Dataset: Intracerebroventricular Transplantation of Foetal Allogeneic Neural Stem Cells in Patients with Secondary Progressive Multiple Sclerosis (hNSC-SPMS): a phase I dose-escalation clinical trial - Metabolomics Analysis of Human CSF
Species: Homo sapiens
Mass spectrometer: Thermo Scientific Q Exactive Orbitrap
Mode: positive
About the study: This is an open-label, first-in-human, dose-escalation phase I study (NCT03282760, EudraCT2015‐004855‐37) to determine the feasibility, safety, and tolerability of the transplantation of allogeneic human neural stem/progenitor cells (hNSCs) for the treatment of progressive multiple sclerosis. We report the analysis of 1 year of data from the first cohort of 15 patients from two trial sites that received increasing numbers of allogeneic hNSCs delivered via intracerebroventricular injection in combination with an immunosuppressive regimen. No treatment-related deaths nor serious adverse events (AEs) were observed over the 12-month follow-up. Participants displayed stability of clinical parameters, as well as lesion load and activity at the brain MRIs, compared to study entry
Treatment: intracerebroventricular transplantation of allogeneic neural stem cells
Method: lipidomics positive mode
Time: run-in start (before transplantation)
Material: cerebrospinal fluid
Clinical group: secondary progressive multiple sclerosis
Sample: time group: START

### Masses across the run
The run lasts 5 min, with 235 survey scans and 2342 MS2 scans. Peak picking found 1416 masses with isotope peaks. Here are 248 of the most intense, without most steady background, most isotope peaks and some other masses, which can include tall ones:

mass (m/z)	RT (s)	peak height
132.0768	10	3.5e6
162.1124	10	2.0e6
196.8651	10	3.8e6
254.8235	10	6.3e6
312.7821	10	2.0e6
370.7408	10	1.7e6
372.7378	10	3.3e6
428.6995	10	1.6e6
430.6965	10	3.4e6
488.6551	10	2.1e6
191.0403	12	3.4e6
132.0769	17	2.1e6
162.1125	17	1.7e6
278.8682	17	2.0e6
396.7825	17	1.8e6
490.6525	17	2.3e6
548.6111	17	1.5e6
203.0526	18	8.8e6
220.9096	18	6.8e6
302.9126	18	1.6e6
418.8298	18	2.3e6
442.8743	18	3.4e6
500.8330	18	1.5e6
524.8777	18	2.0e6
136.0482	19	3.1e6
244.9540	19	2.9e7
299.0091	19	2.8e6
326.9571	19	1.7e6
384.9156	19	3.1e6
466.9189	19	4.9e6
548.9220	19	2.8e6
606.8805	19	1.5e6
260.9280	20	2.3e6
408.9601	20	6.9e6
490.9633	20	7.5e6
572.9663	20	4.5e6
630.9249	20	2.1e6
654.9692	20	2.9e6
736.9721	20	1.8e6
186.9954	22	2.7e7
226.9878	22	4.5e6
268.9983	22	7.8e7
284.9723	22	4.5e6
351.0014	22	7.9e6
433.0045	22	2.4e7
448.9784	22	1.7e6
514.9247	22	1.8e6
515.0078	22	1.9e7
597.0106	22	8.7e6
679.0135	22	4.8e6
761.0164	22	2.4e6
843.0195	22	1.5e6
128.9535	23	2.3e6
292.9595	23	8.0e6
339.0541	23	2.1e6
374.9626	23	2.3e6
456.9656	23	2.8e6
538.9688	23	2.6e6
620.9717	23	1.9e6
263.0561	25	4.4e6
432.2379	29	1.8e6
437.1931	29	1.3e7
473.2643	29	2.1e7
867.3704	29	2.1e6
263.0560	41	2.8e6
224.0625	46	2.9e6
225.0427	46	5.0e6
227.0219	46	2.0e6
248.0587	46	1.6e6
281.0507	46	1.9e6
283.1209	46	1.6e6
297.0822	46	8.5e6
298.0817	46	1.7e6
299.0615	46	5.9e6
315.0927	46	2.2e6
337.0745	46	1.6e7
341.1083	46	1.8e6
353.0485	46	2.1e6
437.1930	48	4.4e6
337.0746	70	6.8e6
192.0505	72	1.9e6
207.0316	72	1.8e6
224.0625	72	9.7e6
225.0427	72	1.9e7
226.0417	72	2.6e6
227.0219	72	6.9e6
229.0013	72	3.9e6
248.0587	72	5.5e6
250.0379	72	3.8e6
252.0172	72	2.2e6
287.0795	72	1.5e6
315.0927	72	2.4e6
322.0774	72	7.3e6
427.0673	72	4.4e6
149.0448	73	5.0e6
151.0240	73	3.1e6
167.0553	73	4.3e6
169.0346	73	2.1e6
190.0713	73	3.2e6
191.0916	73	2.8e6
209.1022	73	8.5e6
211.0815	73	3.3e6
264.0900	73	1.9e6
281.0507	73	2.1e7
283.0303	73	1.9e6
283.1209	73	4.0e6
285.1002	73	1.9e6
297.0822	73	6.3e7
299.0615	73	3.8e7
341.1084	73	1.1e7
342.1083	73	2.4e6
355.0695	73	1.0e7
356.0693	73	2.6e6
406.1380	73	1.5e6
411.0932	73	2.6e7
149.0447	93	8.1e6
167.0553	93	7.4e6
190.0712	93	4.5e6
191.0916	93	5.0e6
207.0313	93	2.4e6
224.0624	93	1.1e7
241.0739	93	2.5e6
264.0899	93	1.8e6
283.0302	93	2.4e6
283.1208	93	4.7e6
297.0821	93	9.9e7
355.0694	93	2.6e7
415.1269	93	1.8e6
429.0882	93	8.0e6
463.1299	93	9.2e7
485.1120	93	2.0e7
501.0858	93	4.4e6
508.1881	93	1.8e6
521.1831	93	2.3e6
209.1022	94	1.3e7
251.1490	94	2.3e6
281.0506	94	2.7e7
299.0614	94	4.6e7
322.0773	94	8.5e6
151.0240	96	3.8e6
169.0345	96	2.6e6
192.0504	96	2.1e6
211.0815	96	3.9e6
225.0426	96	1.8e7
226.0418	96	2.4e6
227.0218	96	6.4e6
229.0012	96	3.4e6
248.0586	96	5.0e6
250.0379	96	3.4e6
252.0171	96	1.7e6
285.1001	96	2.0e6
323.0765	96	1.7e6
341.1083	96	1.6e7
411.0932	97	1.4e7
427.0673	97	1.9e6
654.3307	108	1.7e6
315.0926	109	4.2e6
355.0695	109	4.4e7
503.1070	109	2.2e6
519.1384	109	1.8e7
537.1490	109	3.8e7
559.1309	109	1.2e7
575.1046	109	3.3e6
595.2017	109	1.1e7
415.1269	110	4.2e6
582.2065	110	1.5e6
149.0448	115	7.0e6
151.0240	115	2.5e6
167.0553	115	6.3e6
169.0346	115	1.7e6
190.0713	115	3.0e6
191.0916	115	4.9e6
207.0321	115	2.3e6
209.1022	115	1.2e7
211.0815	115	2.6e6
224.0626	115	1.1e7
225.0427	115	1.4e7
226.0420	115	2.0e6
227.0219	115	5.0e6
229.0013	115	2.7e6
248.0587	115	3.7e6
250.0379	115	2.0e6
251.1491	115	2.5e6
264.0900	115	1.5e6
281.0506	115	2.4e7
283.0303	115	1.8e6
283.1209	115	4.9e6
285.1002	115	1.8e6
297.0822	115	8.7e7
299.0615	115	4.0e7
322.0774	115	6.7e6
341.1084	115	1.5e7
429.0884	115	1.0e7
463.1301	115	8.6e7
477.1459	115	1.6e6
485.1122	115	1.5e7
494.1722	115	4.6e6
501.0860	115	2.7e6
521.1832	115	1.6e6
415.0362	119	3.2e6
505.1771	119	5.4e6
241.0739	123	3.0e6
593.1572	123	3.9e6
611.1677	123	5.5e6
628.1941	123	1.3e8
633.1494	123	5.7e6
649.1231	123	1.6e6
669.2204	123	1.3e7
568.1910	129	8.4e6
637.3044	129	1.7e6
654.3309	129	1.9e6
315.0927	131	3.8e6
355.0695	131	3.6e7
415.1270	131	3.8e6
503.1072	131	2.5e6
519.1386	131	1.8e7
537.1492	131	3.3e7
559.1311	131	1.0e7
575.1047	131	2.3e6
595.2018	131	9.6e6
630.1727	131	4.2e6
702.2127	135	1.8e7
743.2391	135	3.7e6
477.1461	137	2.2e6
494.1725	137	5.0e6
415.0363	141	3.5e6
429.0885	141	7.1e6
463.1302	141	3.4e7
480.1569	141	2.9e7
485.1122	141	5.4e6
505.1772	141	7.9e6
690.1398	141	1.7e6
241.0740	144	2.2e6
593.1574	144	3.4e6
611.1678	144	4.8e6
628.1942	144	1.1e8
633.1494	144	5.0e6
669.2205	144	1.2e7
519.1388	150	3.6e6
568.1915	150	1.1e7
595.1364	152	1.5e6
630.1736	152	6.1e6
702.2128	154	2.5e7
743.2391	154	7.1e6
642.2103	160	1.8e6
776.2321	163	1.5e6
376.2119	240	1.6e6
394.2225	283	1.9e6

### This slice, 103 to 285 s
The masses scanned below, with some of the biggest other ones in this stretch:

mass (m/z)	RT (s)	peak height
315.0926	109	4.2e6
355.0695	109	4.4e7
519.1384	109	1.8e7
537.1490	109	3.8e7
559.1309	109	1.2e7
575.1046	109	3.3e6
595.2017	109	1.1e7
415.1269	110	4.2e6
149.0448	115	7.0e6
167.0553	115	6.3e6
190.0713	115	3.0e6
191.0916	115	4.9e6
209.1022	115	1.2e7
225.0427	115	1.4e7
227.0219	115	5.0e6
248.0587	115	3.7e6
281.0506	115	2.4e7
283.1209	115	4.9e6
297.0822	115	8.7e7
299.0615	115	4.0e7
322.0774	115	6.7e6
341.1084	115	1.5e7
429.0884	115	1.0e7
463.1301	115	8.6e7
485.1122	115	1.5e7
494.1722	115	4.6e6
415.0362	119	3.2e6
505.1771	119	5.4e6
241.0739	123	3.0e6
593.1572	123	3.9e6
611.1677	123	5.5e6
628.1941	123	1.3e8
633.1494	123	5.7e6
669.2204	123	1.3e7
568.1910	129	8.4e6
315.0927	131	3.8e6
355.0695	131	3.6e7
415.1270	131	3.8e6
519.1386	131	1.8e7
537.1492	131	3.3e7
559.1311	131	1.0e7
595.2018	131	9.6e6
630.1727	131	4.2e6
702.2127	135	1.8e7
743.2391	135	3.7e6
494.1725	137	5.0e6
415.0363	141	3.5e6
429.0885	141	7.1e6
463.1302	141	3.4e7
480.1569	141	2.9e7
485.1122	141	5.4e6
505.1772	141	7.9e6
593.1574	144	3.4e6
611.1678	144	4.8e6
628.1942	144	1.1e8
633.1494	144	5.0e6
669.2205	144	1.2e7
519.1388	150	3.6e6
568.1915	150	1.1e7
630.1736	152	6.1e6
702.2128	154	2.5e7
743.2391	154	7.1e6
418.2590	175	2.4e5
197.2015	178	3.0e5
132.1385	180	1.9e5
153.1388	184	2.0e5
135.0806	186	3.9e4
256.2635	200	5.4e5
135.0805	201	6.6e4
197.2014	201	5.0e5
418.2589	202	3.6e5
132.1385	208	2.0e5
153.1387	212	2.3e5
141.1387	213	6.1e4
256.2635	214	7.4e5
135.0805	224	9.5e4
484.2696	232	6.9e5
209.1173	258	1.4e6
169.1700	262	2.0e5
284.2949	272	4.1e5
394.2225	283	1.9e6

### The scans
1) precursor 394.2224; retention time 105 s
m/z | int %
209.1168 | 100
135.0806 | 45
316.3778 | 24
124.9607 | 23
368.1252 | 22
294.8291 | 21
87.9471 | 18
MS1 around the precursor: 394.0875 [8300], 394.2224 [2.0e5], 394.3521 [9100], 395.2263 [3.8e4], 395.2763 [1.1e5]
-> Best ion formula, uncertain: C21H32NO6+.

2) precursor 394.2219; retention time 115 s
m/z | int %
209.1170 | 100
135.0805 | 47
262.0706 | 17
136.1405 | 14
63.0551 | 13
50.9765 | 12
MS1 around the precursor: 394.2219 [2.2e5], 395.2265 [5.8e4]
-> Best ion formula, uncertain: C21H32NO6+.

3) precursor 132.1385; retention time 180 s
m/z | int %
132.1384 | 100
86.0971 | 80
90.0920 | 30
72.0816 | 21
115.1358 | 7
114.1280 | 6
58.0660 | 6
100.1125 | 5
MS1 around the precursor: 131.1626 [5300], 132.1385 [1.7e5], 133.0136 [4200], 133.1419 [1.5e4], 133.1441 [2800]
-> Ion formula C7H18NO+; adduct and structure open. Likely class: Organonitrogen compounds.
Peaks:
- m/z 58.0660 C3H8N+
- m/z 72.0816 C4H10N+
- m/z 86.0971 C5H12N+
- m/z 90.0920 C4H12NO+
- m/z 100.1125 C6H14N+
- m/z 114.1280 C7H16N+
- m/z 132.1384 precursor

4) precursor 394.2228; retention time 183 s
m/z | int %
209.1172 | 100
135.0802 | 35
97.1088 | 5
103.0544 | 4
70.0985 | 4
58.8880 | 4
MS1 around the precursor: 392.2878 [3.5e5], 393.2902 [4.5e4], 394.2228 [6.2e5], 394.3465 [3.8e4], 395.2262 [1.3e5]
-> Bisphenol A bis(2,3-dihydroxypropyl) ether, CC(C)(c1ccc(OCC(O)CO)cc1)c1ccc(OCC(O)CO)cc1; C21H28O6, [M+NH4]+. No standard was run. Likely class: Benzene and substituted derivatives.
Peaks:
- m/z 103.0544 C8H7+
- m/z 135.0802 C9H11O+
- m/z 209.1172 C12H17O3+ from *C(C)(C)c1ccc(OCC(O)CO)cc1
Candidates for C21H28O6 [M+NH4]+, with the chance of each:
- Bisphenol A bis(2,3-dihydroxypropyl) ether, CC(C)(c1ccc(OCC(O)CO)cc1)c1ccc(OCC(O)CO)cc1 0.96
- not listed 0.04

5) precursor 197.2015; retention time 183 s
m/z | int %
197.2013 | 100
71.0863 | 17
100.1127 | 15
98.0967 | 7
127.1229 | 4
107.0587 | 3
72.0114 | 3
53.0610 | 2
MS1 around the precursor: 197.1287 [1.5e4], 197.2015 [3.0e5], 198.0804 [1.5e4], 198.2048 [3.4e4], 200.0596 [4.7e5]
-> Ion formula C12H25N2+; adduct and structure open.
Peaks:
- m/z 71.0863 C5H11+
- m/z 98.0967 C6H12N+
- m/z 100.1127 C6H14N+
- m/z 127.1229 C7H15N2+
- m/z 197.2013 precursor

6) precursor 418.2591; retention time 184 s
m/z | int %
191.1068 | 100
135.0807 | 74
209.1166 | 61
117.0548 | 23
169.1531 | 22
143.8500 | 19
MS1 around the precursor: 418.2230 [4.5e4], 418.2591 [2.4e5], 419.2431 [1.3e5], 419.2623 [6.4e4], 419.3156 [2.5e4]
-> Likely formula C24H32O5 ([M+NH4]+, ion C24H36NO5+). Likely class: Benzene and substituted derivatives.
Peaks:
- m/z 117.0548 C5H9O3+
- m/z 135.0807 C9H11O+
- m/z 191.1068 C12H15O2+
Candidates for C24H32O5 [M+NH4]+, with the chance of each:
- CCCOCC(O)COc1ccc(C(C)(C)c2ccc(OCC3CO3)cc2)cc1 0.27
- CC(C)OCC(O)COc1ccc(C(C)(C)c2ccc(OCC3CO3)cc2)cc1 (in silico) 0.16
- not listed 0.57

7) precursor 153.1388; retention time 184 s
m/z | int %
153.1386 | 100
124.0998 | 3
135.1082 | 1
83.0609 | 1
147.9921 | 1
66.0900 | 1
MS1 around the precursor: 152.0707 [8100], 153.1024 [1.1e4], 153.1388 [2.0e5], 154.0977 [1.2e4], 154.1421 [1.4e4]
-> Ion formula C9H17N2+; adduct and structure open.
Peaks:
- m/z 83.0609 C4H7N2+
- m/z 153.1386 precursor

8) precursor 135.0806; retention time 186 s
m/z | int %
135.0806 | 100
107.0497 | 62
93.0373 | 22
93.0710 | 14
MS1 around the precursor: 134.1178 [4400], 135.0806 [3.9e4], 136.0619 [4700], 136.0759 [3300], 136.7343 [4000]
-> Ion formula C9H11O+; adduct and structure open.
Peaks:
- m/z 93.0710 C7H9+
- m/z 107.0497 C7H7O+
- m/z 135.0806 precursor
Candidates for C9H10O [M+H]+, with the chance of each:
- Chavicol, C=CCc1ccc(O)cc1 0.24
- 2-allylphenol, C=CCc1ccccc1O 0.03
- not listed 0.73

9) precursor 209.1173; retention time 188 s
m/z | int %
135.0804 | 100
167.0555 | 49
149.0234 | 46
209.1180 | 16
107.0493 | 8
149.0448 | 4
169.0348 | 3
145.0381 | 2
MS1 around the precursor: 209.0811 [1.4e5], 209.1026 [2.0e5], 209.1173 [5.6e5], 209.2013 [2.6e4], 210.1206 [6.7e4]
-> Ion formula C12H17O3+; adduct and structure open. Possibly formed in the source.
Peaks:
- m/z 107.0493 C7H7O+
- m/z 135.0804 C9H11O+
- m/z 209.1180 precursor

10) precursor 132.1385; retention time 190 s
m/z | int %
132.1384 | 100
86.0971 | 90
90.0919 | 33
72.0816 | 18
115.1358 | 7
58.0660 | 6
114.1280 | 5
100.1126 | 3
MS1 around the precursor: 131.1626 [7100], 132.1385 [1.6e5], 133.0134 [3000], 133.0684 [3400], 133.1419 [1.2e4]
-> Ion formula C7H18NO+; adduct and structure open.
Peaks:
- m/z 58.0660 C3H8N+
- m/z 72.0816 C4H10N+
- m/z 86.0971 C5H12N+
- m/z 90.0919 C4H12NO+
- m/z 114.1280 C7H16N+
- m/z 132.1384 precursor

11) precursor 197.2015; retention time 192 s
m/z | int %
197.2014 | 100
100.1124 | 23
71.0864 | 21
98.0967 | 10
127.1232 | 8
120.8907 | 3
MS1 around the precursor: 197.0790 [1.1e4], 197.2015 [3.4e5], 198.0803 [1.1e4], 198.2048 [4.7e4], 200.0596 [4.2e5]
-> Ion formula C12H25N2+; adduct and structure open.
Peaks:
- m/z 71.0864 C5H11+
- m/z 98.0967 C6H12N+
- m/z 100.1124 C6H14N+
- m/z 127.1232 C7H15N2+
- m/z 197.2014 precursor

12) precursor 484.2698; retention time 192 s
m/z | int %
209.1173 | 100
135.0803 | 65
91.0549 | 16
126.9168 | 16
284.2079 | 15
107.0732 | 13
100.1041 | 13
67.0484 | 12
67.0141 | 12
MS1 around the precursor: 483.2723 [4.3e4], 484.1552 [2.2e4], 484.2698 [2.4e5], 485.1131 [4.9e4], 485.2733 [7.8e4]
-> Likely formula C28H34O6 ([M+NH4]+, ion C28H38NO6+).
Peaks:
- m/z 91.0549 C7H7+
- m/z 135.0803 C9H11O+
- m/z 209.1173 C12H17O3+
Candidates for C28H34O6 [M+NH4]+, with the chance of each:
- CC(C)(c1ccc(OCC(O)CO)cc1)c1ccc(OCC(O)COCc2ccccc2)cc1 (in silico) 0.22
- not listed 0.78

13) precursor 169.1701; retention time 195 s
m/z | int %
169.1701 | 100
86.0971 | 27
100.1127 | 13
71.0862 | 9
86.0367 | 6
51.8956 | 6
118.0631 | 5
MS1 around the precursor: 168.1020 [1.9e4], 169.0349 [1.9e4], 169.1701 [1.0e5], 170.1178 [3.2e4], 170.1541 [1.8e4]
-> Ion formula C10H21N2+; adduct and structure open.
Peaks:
- m/z 71.0862 C5H11+
- m/z 86.0971 C5H12N+
- m/z 100.1127 C6H14N+
- m/z 169.1701 precursor

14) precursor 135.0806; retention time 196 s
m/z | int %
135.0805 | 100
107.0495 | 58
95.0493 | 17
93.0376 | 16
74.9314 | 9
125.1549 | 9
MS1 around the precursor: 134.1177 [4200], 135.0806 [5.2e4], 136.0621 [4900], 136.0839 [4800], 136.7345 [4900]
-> Ion formula C9H11O+; adduct and structure open.
Peaks:
- m/z 95.0493 C6H7O+
- m/z 107.0495 C7H7O+
- m/z 135.0805 precursor

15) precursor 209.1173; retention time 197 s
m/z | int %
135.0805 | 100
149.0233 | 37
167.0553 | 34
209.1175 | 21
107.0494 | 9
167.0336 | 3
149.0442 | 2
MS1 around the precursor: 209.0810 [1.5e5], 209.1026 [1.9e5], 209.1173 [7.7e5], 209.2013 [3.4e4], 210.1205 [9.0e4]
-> Ion formula C12H17O3+; adduct and structure open. Possibly formed in the source.
Peaks:
- m/z 107.0494 C7H7O+
- m/z 135.0805 C9H11O+
- m/z 209.1175 precursor

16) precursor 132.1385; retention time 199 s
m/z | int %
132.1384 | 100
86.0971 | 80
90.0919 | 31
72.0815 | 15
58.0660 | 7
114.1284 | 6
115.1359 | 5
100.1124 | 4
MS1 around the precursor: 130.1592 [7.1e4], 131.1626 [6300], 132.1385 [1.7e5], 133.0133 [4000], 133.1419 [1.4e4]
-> Ion formula C7H18NO+; adduct and structure open.
Peaks:
- m/z 58.0660 C3H8N+
- m/z 72.0815 C4H10N+
- m/z 86.0971 C5H12N+
- m/z 90.0919 C4H12NO+
- m/z 100.1124 C6H14N+
- m/z 114.1284 C7H16N+
- m/z 132.1384 precursor

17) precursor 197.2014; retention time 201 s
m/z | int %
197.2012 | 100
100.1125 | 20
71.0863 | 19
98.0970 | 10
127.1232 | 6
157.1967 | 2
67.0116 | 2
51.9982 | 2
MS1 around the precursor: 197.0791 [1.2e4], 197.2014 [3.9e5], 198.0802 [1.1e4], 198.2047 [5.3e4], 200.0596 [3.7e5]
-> Ion formula C12H25N2+; adduct and structure open.
Peaks:
- m/z 71.0863 C5H11+
- m/z 98.0970 C6H12N+
- m/z 100.1125 C6H14N+
- m/z 127.1232 C7H15N2+
- m/z 197.2012 precursor

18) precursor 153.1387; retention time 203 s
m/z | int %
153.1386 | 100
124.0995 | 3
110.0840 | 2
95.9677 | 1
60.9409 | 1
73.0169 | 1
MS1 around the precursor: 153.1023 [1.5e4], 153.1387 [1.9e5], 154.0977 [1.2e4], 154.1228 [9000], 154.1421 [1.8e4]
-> Ion formula C9H17N2+; adduct and structure open.

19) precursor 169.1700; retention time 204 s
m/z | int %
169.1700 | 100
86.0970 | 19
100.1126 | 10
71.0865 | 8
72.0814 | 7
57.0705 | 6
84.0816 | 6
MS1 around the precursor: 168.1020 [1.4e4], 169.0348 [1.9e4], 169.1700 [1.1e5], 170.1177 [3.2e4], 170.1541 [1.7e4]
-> Ion formula C10H21N2+; adduct and structure open.
Peaks:
- m/z 57.0705 C4H9+
- m/z 71.0865 C5H11+
- m/z 72.0814 C4H10N+
- m/z 84.0816 C5H10N+
- m/z 86.0970 C5H12N+
- m/z 100.1126 C6H14N+
- m/z 169.1700 precursor

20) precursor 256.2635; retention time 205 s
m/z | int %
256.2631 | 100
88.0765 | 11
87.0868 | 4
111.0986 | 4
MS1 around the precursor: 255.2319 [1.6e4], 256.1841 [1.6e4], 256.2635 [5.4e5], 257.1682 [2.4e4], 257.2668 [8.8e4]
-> Ion formula C16H34NO+; adduct and structure open.
Peaks:
- m/z 88.0765 C4H10NO+
- m/z 256.2631 precursor
Candidates for C16H33NO [M+H]+, with the chance of each:
- Palmitamide, CCCCCCCCCCCCCCCC(N)=O 0.14
- not listed 0.86

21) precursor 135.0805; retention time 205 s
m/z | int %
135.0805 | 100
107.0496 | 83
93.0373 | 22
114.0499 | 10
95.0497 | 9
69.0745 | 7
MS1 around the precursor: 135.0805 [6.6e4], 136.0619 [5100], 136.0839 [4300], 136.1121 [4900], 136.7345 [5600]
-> Ion formula C9H11O+; adduct and structure open.
Peaks:
- m/z 95.0497 C6H7O+
- m/z 107.0496 C7H7O+
- m/z 135.0805 precursor
Candidates, with the chance of each:
- 1-phenoxypropan-2-ol, CC(O)COc1ccccc1 as [M+H-H2O]+ 0.15
- anol, CC=Cc1ccc(O)cc1 as [M+H]+ 0.05
- not listed 0.80

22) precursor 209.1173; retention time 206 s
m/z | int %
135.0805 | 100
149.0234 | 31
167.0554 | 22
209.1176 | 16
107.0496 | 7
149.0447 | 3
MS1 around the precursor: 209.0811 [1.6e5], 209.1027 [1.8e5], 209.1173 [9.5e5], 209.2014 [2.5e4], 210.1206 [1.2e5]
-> Ion formula C12H17O3+; adduct and structure open. Possibly formed in the source.
Peaks:
- m/z 107.0496 C7H7O+
- m/z 135.0805 C9H11O+
- m/z 209.1176 precursor

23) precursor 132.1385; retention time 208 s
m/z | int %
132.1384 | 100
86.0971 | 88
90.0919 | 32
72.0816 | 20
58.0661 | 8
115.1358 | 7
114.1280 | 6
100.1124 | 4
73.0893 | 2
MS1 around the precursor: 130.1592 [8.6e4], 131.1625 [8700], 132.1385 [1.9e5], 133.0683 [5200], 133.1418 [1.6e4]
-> Ion formula C7H18NO+; adduct and structure open. Likely class: Organonitrogen compounds.
Peaks:
- m/z 58.0661 C3H8N+
- m/z 72.0816 C4H10N+
- m/z 86.0971 C5H12N+
- m/z 90.0919 C4H12NO+
- m/z 100.1124 C6H14N+
- m/z 114.1280 C7H16N+
- m/z 132.1384 precursor

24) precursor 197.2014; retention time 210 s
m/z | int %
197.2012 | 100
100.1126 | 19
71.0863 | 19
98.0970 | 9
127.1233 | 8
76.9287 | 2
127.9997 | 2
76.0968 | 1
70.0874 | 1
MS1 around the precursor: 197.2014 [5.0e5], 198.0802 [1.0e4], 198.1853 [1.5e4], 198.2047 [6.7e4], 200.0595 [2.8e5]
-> Ion formula C12H25N2+; adduct and structure open.
Peaks:
- m/z 71.0863 C5H11+
- m/z 98.0970 C6H12N+
- m/z 100.1126 C6H14N+
- m/z 127.1233 C7H15N2+
- m/z 197.2012 precursor

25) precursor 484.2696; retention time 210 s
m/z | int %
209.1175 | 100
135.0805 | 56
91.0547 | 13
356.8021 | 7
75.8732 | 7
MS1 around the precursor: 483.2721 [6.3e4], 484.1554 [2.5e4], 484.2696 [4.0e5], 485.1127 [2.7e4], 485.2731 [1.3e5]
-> Likely formula C28H34O6 ([M+NH4]+, ion C28H38NO6+). Likely class: Benzene and substituted derivatives.
Peaks:
- m/z 91.0547 C7H7+
- m/z 135.0805 C9H11O+
- m/z 209.1175 C12H17O3+
Candidates for C28H34O6 [M+NH4]+, with the chance of each:
- CC(C)(c1ccc(OCC(O)CO)cc1)c1ccc(OCC(O)COCc2ccccc2)cc1 (in silico) 0.22
- not listed 0.78

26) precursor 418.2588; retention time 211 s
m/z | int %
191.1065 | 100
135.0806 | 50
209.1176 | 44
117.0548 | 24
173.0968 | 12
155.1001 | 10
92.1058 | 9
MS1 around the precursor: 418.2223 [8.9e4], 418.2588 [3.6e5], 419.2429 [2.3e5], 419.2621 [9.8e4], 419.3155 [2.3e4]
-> Likely formula C24H32O5 ([M+NH4]+, ion C24H36NO5+). Likely class: Benzene and substituted derivatives.
Peaks:
- m/z 117.0548 C5H9O3+
- m/z 135.0806 C9H11O+
- m/z 173.0968 C12H13O+
- m/z 191.1065 C12H15O2+
- m/z 209.1176 C12H17O3+
Candidates for C24H32O5 [M+NH4]+, with the chance of each:
- CCCOCC(O)COc1ccc(C(C)(C)c2ccc(OCC3CO3)cc2)cc1 0.27
- CC(C)OCC(O)COc1ccc(C(C)(C)c2ccc(OCC3CO3)cc2)cc1 (in silico) 0.16
- not listed 0.57

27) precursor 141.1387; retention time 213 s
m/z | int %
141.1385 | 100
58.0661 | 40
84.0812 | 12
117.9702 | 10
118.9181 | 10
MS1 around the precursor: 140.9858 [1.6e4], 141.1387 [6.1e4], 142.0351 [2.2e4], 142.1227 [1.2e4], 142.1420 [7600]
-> Ion formula C8H17N2+; adduct and structure open.
Peaks:
- m/z 58.0661 C3H8N+
- m/z 84.0812 C5H10N+
- m/z 141.1385 precursor

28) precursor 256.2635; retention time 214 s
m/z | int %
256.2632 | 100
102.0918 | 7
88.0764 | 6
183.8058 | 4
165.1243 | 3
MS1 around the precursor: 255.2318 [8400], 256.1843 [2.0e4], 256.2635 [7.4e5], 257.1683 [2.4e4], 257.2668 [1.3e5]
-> Ion formula C16H34NO+; adduct and structure open.
Peaks:
- m/z 88.0764 C4H10NO+
- m/z 102.0918 C5H12NO+
- m/z 256.2632 precursor
Candidates for C16H33NO [M+H]+, with the chance of each:
- Palmitamide, CCCCCCCCCCCCCCCC(N)=O 0.37
- N-(12-methyltridecyl)acetamide, CC(=O)NCCCCCCCCCCCC(C)C 0.06
- N-tetradecylacetamide, CCCCCCCCCCCCCCNC(C)=O 0.05
- not listed 0.52

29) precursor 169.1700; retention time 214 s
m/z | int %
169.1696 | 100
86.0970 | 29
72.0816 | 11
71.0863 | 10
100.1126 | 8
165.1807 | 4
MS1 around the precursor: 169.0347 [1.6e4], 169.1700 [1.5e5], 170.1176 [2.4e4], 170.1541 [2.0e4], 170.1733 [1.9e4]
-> Ion formula C10H21N2+; adduct and structure open.
Peaks:
- m/z 71.0863 C5H11+
- m/z 72.0816 C4H10N+
- m/z 86.0970 C5H12N+
- m/z 100.1126 C6H14N+
- m/z 169.1696 precursor

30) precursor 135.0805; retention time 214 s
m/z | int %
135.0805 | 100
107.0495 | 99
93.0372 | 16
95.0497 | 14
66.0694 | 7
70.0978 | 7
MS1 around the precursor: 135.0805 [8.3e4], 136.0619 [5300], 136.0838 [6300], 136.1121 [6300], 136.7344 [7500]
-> Ion formula C9H11O+; adduct and structure open.
Peaks:
- m/z 95.0497 C6H7O+
- m/z 107.0495 C7H7O+
- m/z 135.0805 precursor
Candidates, with the chance of each:
- 1-phenoxypropan-2-ol, CC(O)COc1ccccc1 as [M+H-H2O]+ 0.15
- anol, CC=Cc1ccc(O)cc1 as [M+H]+ 0.05
- not listed 0.80

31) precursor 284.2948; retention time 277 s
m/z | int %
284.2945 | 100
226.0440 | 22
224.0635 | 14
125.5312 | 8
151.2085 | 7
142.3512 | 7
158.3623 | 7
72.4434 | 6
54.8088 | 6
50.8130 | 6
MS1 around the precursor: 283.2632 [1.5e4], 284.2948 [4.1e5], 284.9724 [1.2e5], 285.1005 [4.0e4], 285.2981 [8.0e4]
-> Best ion formula, uncertain: C18H38NO+.

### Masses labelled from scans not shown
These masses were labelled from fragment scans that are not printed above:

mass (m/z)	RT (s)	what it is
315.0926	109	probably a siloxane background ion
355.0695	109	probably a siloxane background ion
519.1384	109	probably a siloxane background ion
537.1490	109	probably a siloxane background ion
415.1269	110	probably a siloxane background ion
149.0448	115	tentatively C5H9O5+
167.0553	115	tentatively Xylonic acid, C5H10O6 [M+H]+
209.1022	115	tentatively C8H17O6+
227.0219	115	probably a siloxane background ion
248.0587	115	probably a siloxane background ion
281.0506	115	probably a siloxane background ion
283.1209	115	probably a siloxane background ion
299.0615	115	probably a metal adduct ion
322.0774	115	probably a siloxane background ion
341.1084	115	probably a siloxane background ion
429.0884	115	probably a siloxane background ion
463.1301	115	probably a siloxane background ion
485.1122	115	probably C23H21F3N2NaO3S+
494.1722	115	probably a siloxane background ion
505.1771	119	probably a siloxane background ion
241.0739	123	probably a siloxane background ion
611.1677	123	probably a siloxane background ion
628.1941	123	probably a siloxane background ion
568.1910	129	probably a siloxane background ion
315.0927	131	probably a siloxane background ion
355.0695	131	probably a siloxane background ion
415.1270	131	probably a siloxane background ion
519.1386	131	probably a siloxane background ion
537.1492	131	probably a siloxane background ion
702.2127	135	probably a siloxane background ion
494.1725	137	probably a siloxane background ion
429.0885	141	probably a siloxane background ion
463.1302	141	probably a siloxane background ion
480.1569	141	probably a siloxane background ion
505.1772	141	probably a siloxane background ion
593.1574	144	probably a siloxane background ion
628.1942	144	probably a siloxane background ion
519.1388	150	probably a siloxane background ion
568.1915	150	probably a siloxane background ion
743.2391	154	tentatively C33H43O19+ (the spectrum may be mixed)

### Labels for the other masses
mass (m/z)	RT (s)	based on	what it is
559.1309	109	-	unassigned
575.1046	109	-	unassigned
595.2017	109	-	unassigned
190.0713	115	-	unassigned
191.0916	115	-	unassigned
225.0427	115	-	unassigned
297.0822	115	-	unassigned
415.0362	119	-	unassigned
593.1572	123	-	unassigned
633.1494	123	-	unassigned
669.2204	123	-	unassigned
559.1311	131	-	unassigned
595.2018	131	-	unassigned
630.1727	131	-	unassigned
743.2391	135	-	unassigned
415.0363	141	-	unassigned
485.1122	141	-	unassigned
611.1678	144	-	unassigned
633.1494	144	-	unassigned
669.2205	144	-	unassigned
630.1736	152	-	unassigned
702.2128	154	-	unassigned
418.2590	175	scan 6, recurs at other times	probably C24H32O5 [M+NH4]+ (perhaps background, or a peak's tail)
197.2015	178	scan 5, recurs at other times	C12H25N2+ (perhaps background, or a peak's tail)
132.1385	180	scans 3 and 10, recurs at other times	C7H18NO+ (perhaps background, or a peak's tail)
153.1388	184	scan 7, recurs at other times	C9H17N2+ (perhaps background, or a peak's tail)
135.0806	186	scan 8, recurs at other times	C9H11O+ (perhaps background, or a peak's tail)
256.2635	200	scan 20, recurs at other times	C16H34NO+ (perhaps background, or a peak's tail)
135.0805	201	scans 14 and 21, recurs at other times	C9H11O+ (perhaps background, or a peak's tail)
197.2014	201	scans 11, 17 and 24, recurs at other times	C12H25N2+ (perhaps background, or a peak's tail)
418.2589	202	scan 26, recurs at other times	probably C24H32O5 [M+NH4]+ (perhaps background, or a peak's tail)
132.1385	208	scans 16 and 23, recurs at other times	C7H18NO+ (perhaps background, or a peak's tail)
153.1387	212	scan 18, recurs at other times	C9H17N2+ (perhaps background, or a peak's tail)
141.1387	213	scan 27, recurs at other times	C8H17N2+ (perhaps background, or a peak's tail)
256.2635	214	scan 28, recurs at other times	C16H34NO+ (perhaps background, or a peak's tail)
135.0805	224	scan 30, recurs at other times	C9H11O+ (perhaps background, or a peak's tail)
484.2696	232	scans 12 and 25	probably C28H34O6 [M+NH4]+
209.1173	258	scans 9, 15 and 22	C12H17O3+
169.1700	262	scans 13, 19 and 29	C10H21N2+
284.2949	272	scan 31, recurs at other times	tentatively C18H38NO+ (perhaps background, or a peak's tail)
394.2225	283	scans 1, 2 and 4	Bisphenol A bis(2,3-dihydroxypropyl) ether, C21H28O6 [M+NH4]+, usually a lab contaminant